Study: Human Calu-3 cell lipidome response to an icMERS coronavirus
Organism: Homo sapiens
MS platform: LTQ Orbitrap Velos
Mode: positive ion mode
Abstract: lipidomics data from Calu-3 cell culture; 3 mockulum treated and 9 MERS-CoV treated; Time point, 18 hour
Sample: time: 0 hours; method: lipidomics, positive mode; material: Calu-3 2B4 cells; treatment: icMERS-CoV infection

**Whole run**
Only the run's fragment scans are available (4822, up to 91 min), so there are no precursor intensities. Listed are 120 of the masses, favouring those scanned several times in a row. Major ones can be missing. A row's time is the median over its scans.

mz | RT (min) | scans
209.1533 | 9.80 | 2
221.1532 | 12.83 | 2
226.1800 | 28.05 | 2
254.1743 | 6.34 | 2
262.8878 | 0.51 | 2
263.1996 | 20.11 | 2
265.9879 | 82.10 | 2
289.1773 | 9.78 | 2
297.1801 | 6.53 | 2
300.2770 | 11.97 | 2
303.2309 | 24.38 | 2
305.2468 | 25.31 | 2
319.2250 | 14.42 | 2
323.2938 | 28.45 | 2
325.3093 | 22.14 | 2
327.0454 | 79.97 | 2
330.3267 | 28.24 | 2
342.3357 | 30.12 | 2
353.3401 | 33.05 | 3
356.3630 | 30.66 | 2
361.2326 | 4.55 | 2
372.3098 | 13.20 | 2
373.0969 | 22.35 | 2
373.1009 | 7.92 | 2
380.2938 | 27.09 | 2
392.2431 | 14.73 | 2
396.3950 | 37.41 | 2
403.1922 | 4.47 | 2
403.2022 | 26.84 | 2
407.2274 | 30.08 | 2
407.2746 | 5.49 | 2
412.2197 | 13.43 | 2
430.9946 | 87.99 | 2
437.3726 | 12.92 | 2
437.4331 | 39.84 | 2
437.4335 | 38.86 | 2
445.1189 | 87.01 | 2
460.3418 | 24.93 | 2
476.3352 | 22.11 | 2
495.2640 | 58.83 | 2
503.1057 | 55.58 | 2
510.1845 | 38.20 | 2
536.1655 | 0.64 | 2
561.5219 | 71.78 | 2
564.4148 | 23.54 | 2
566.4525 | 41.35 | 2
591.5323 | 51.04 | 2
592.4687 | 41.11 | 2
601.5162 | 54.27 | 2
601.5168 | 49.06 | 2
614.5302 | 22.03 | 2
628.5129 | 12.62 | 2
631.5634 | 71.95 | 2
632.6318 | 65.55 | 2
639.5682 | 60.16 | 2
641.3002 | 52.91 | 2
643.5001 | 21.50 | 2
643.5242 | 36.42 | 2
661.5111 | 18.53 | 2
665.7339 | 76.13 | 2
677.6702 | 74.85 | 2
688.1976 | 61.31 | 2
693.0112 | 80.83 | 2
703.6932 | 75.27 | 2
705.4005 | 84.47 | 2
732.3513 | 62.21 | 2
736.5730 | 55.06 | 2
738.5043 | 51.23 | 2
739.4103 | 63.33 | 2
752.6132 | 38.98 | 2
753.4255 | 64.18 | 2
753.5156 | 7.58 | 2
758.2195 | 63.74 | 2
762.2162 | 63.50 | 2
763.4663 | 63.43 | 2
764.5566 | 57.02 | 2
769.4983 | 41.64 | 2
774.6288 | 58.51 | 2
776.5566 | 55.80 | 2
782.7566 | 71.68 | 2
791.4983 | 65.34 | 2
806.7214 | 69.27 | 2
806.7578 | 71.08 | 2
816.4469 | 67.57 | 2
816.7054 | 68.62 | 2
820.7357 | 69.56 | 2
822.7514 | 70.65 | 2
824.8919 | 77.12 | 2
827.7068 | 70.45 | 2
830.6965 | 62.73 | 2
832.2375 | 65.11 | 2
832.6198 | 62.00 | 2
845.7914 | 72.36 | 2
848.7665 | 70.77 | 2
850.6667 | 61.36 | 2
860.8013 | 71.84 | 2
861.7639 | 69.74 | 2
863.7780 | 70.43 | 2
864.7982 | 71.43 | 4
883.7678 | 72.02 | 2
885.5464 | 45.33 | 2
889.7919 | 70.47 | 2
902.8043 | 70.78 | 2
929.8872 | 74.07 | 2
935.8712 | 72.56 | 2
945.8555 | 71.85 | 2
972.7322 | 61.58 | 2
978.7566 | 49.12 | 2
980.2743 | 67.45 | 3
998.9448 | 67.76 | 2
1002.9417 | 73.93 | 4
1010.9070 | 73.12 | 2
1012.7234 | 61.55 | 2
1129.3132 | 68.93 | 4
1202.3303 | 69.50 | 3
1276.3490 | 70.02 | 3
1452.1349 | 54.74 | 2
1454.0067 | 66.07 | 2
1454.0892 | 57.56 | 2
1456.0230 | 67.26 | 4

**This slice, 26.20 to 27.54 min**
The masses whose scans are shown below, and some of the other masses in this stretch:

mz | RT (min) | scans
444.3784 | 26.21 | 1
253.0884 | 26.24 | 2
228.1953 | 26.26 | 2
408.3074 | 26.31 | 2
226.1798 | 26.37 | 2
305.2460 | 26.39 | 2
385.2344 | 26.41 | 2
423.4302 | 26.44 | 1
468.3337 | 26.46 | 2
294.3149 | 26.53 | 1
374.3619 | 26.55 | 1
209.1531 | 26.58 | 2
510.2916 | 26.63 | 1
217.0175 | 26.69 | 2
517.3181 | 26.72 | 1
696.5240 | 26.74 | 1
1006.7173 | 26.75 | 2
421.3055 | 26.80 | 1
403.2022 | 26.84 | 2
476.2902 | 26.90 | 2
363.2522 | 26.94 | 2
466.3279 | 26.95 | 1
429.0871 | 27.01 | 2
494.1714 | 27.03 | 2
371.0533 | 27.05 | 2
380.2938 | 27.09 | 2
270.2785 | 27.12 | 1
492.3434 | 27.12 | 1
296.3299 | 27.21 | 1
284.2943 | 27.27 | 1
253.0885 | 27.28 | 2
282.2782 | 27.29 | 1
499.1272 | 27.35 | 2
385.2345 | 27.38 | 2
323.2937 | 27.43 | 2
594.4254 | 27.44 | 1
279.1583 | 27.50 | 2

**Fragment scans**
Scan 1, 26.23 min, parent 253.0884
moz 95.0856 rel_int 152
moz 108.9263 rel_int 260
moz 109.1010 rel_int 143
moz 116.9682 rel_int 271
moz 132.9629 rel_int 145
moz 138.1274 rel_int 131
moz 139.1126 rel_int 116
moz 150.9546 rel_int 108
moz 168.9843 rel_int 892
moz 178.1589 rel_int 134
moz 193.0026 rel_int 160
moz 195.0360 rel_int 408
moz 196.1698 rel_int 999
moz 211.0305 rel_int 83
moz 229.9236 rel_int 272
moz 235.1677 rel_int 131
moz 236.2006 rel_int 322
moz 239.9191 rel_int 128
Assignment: By mass alone: 109.1010 C8H13+, 95.0856 C7H11+.

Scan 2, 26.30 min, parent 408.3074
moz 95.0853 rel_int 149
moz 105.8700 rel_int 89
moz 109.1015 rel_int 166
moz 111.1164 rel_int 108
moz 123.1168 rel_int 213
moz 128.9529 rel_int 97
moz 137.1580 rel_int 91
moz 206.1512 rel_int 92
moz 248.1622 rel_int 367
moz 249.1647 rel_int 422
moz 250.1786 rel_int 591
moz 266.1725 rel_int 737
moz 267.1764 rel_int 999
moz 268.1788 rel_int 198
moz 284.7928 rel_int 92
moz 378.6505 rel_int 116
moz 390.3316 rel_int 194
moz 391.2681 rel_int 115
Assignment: By mass alone: 123.1168 C9H15+, 111.1164 C8H15+, 109.1015 C8H13+, 95.0853 C7H11+.

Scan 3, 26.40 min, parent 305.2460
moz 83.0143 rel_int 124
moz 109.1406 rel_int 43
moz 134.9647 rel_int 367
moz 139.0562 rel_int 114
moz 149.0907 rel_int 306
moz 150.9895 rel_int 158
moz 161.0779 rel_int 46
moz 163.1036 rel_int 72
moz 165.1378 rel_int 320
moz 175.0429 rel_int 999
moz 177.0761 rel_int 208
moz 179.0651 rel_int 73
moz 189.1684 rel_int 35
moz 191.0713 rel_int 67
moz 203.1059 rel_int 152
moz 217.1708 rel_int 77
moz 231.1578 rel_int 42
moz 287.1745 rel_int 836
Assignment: Ion formula C20H33O2+; adduct and structure open. This scan alone may not settle the call. Some main peaks are unassigned, so the spectrum may be mixed.

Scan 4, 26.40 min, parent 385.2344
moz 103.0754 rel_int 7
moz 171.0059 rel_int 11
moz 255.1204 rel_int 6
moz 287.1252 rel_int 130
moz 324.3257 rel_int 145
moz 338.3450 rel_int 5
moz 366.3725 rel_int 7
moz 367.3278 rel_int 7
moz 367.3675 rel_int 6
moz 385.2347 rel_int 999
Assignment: Fragments: 287.1252 C15H20NaO4+, 103.0754 C5H11O2+. Ion formula C22H34NaO4+; adduct and structure open.

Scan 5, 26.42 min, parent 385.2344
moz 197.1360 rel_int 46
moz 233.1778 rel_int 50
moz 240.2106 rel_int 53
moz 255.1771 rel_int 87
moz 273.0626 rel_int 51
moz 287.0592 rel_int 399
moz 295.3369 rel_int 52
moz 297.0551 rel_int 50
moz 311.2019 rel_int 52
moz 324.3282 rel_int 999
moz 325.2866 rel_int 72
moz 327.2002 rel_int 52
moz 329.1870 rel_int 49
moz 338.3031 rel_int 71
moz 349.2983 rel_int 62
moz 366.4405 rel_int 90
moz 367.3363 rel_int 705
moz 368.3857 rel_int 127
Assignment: Ion formula C22H34NaO4+; adduct and structure open. This scan alone may not settle the call. Some main peaks are unassigned, so the spectrum may be mixed.

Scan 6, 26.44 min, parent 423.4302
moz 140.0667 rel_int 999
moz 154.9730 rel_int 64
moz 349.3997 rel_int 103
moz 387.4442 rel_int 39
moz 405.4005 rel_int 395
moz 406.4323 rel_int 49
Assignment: Ion formula probably C27H55N2O+. This scan alone may not settle the call. Some main peaks are unassigned, so the spectrum may be mixed.

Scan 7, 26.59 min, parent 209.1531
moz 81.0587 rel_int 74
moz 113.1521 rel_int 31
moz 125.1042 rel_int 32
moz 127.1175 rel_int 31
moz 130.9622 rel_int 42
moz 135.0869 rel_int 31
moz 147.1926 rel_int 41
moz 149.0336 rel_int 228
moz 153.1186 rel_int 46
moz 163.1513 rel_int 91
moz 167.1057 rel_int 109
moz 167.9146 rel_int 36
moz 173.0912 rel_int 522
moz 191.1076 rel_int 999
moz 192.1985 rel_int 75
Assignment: Losses from the precursor: C3H6 to 167.1057. Ion formula C13H21O2+; adduct and structure open. This scan alone may not settle the call. Some main peaks are unassigned, so the spectrum may be mixed.

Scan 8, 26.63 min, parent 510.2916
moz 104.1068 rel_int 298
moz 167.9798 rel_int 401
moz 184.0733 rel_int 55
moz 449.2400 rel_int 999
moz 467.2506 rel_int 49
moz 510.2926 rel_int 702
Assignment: By mass alone: 104.1068 C5H14NO+. Commonly read as 104.1068 (choline), though other structures fit. Formula candidates: C27H41N3NaO5+, score 0.09.

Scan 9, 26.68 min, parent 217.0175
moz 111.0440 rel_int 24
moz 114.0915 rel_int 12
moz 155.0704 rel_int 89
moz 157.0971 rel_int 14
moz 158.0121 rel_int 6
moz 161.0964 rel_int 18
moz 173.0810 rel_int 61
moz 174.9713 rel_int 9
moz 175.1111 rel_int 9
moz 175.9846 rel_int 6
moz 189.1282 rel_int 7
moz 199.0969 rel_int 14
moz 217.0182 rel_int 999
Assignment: Losses from the precursor: C3H6 to 174.9713. By mass alone: 111.0440 C6H7O2+.

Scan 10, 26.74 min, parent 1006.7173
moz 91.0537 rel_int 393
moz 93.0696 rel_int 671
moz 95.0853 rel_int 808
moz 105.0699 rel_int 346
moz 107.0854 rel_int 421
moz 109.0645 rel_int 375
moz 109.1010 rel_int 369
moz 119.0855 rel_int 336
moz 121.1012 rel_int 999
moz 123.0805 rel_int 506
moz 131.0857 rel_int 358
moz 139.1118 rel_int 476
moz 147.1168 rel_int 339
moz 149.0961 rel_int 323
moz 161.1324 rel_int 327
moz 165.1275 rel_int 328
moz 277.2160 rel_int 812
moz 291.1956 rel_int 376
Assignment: By mass alone: 139.1118 C9H15O+, 123.0805 C8H11O+, 121.1012 C9H13+, 95.0853 C7H11+, 93.0696 C7H9+.

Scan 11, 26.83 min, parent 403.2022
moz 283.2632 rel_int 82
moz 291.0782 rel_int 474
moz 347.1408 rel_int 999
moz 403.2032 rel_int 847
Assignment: Losses from the precursor: C4H8 to 347.1408. Ion formula probably C23H32O4P+. Estimated probability 0.60.
Candidates for C23H31O4P [M+H]+, with the chance of each:
  Cc1cc2c(c(C(C)(C)C)c1)OP(=O)(O)Oc1c(cc(C)cc1C(C)(C)C)C2 16%
  none of these 84%

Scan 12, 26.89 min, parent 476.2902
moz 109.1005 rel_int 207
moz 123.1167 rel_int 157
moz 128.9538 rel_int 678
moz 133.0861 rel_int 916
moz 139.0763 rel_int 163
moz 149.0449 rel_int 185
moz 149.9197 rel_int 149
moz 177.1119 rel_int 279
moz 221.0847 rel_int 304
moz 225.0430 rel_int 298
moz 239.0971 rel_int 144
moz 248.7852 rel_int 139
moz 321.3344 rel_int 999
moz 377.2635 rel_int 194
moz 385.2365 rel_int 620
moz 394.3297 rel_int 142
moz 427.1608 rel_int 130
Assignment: By mass alone: 133.0861 C6H13O3+, 123.1167 C9H15+, 109.1005 C8H13+. Commonly read as 133.0861 (polyethylene glycol unit), though other structures fit.

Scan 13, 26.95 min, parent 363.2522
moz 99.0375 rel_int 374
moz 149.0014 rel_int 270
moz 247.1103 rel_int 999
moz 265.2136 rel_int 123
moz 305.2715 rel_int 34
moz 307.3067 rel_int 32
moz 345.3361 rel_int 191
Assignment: Ion formula C22H35O4+; adduct and structure open. This scan alone may not settle the call. Some main peaks are unassigned, so the spectrum may be mixed.

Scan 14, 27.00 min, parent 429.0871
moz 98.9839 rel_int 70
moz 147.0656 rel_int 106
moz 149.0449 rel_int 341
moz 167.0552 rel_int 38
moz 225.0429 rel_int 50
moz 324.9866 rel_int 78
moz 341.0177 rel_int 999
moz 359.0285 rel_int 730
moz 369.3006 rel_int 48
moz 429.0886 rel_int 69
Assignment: Reads as siloxane background ion. Estimated probability 0.95.

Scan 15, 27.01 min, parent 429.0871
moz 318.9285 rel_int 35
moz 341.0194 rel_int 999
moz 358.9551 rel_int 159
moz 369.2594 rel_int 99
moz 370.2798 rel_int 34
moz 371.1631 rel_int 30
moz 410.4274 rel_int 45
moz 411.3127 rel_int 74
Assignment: Reads as siloxane background ion. This scan alone may not settle the call. Estimated probability 0.93.

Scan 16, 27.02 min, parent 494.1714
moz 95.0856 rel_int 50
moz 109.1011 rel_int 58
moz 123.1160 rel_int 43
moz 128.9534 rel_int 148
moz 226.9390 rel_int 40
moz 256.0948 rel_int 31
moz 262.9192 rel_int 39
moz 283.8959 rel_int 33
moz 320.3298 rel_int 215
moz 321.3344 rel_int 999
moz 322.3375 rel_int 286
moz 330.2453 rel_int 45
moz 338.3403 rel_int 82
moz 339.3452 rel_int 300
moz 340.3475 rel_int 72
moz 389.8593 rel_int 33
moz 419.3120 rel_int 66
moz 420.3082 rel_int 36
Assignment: By mass alone: 109.1011 C8H13+, 95.0856 C7H11+.

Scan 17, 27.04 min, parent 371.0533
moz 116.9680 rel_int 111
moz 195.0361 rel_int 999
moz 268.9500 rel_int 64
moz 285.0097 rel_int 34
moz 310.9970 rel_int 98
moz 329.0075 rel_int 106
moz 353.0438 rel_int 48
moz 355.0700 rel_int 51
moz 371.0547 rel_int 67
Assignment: Reads as metal adduct ion. This scan alone may not settle the call. Estimated probability 0.76.

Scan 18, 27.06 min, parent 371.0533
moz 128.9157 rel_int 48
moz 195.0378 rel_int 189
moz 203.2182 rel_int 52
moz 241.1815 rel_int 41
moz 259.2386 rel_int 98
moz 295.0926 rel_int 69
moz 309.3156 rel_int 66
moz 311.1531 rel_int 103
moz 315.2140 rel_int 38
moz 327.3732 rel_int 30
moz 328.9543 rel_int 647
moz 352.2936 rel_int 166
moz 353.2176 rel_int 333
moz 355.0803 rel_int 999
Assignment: Reads as metal adduct ion. This scan alone may not settle the call. Estimated probability 0.76.

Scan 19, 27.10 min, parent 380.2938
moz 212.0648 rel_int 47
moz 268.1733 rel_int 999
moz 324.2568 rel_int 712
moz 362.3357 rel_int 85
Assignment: Ion formula C26H38NO+; adduct and structure open. This scan alone may not settle the call. Some main peaks are unassigned, so the spectrum may be mixed.

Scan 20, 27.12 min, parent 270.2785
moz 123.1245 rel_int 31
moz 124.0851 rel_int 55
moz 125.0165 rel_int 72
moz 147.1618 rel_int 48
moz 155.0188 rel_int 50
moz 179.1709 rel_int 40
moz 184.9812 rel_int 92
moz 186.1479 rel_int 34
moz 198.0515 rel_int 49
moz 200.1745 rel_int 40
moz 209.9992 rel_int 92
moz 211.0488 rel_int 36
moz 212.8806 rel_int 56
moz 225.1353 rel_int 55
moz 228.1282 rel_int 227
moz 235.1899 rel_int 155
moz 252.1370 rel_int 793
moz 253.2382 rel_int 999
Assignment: Ion formula probably C17H36NO+. This scan alone may not settle the call. Some main peaks are unassigned, so the spectrum may be mixed.

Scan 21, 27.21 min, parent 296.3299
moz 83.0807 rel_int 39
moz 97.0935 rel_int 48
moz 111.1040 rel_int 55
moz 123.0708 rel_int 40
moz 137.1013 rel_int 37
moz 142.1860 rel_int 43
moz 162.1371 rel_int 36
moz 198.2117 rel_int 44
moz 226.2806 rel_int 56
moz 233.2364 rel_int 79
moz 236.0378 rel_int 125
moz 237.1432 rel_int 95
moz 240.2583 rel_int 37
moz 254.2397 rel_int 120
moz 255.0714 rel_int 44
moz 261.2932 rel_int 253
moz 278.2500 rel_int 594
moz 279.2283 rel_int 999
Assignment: Ion formula probably C20H42N+. Another ion of the same compound would help confirm this. Some main peaks are unassigned, so the spectrum may be mixed.

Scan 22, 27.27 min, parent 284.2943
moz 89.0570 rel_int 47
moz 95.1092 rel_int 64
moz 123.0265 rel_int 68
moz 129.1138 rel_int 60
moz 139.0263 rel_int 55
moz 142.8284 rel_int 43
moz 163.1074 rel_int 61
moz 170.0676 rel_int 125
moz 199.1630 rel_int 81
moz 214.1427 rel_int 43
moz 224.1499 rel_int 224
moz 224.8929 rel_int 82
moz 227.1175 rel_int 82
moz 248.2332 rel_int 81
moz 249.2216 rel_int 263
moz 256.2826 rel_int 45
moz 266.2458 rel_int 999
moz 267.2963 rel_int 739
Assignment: Ion formula probably C18H38NO+. Some main peaks are unassigned, so the spectrum may be mixed.

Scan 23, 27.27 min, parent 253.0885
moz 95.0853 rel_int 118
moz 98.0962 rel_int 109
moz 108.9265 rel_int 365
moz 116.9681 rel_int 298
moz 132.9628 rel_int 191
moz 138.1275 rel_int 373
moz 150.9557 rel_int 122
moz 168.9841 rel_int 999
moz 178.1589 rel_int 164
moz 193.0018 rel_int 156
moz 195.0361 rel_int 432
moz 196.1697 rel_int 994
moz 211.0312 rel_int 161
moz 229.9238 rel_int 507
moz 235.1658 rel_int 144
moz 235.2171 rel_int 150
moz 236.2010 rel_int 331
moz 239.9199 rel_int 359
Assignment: By mass alone: 95.0853 C7H11+.

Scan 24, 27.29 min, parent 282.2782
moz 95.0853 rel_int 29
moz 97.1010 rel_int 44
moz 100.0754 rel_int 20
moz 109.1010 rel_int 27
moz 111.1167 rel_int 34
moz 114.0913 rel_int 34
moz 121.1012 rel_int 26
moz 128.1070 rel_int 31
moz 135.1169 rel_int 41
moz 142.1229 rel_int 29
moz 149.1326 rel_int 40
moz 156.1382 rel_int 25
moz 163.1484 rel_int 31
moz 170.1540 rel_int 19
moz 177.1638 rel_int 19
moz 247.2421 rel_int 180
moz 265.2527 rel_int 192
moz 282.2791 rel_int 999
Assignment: Losses from the precursor: NH3 to 265.2527, H2O + NH3 to 247.2421. Fragment formulas: 265.2527 C18H33O+, 247.2421 C18H31+, 135.1169 C10H15+, 97.1010 C7H13+. A weak lead: FA 18:1 amide, C18H35NO, [M+H]+. Estimated probability 0.61.

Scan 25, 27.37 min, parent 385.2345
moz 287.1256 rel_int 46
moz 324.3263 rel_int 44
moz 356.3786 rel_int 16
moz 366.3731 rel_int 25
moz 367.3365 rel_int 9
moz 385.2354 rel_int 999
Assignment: Ion formula C22H34NaO4+; adduct and structure open. This scan alone may not settle the call.

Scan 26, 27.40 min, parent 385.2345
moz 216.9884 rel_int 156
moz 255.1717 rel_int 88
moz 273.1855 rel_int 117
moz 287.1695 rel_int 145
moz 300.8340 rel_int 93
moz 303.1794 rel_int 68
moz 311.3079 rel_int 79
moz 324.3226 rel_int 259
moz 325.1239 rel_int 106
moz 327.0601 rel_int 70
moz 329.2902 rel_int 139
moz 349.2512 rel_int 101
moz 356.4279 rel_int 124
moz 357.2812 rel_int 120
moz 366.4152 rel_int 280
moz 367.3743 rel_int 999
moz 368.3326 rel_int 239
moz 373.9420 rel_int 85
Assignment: Ion formula probably C22H34NaO4+. This scan alone may not settle the call.

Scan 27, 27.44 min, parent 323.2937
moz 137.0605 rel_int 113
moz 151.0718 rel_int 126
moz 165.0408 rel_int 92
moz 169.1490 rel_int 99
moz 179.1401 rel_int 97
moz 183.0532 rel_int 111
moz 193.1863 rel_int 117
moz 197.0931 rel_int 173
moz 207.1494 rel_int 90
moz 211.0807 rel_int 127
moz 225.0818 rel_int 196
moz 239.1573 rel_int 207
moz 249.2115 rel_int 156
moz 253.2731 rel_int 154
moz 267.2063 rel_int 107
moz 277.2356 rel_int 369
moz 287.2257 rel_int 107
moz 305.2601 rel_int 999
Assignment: Ion formula C21H39O2+; adduct and structure open. This scan alone may not settle the call. Some main peaks are unassigned, so the spectrum may be mixed.

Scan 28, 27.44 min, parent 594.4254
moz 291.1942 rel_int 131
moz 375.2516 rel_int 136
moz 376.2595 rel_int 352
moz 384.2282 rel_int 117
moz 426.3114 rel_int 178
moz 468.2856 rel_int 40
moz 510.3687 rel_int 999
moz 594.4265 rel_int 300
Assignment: Formula candidates: C36H56N3O4+, score 0.47.

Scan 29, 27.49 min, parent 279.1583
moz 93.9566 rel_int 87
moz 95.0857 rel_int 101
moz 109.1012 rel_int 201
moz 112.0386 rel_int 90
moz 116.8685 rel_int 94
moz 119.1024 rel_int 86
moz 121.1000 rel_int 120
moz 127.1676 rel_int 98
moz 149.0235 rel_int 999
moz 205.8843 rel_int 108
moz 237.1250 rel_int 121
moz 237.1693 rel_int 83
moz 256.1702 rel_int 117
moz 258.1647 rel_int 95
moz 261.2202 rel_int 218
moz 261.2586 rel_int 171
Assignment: Fragment formulas: 149.0235 C8H5O3+, 109.1012 C8H13+, 95.0857 C7H11+. Ion C16H23O4+, likely [M+H]+ of C16H22O4; structure open. Estimated probability 0.84. Class: Benzene and substituted derivatives.
Candidates for C16H22O4 [M+H]+, with the chance of each:
  Dibutyl phthalate, CCCCOC(=O)c1ccccc1C(=O)OCCCC 12%
  Octyl hydrogen phthalate, CCCCCCCCOC(=O)c1ccccc1C(=O)O 3%
  Diisobutyl phthalate, CC(C)COC(=O)c1ccccc1C(=O)OCC(C)C 3%
  none of these 82%

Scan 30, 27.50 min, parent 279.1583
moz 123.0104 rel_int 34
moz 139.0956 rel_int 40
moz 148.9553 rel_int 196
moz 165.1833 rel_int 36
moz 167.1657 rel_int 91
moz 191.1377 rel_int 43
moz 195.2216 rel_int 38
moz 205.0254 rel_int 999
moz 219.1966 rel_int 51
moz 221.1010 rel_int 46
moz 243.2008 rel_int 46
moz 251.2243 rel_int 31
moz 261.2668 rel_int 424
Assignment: Ion formula C16H23O4+; adduct and structure open. This scan alone may not settle the call. Some main peaks are unassigned, so the spectrum may be mixed.

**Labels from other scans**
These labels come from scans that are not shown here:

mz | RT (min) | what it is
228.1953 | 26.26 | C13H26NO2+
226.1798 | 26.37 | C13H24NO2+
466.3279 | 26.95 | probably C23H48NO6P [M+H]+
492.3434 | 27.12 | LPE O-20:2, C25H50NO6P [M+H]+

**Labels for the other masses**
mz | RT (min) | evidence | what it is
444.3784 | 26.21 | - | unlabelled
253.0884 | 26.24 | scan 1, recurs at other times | unlabelled (perhaps background, or a peak's tail)
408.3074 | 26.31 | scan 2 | unlabelled
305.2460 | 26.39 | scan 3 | probably C20H33O2+ (the spectrum may be mixed)
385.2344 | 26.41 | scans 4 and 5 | probably C22H34NaO4+
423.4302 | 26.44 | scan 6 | tentatively C27H55N2O+ (the spectrum may be mixed)
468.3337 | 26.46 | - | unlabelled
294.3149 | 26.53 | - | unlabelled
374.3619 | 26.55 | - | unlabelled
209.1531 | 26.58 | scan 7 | probably C13H21O2+ (the spectrum may be mixed)
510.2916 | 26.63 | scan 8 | unlabelled
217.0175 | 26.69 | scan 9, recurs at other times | unlabelled (perhaps background, or a peak's tail)
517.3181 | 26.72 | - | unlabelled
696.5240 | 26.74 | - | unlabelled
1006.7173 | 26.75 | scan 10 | unlabelled
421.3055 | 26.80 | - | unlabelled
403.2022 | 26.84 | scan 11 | tentatively C23H32O4P+
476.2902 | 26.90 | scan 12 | unlabelled
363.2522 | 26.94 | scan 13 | probably C22H35O4+ (the spectrum may be mixed)
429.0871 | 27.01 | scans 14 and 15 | probably a siloxane background ion
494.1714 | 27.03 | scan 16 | unlabelled
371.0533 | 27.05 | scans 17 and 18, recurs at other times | probably a metal adduct ion (perhaps background, or a peak's tail)
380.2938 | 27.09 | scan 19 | probably C26H38NO+ (the spectrum may be mixed)
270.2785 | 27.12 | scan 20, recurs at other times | tentatively C17H36NO+ (the spectrum may be mixed) (perhaps background, or a peak's tail)
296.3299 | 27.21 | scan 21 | tentatively C20H42N+ (the spectrum may be mixed)
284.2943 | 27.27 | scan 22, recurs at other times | tentatively C18H38NO+ (the spectrum may be mixed) (perhaps background, or a peak's tail)
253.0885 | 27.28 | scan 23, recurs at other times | unlabelled (perhaps background, or a peak's tail)
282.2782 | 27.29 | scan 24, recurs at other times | tentatively FA 18:1 amide, C18H35NO [M+H]+, usually a lab contaminant (perhaps background, or a peak's tail)
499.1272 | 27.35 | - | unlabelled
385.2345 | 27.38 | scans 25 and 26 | probably C22H34NaO4+
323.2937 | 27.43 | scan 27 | probably C21H39O2+ (the spectrum may be mixed)
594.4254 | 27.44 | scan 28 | unlabelled
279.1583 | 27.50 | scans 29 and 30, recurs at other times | probably C16H22O4 [M+H]+ (perhaps background, or a peak's tail)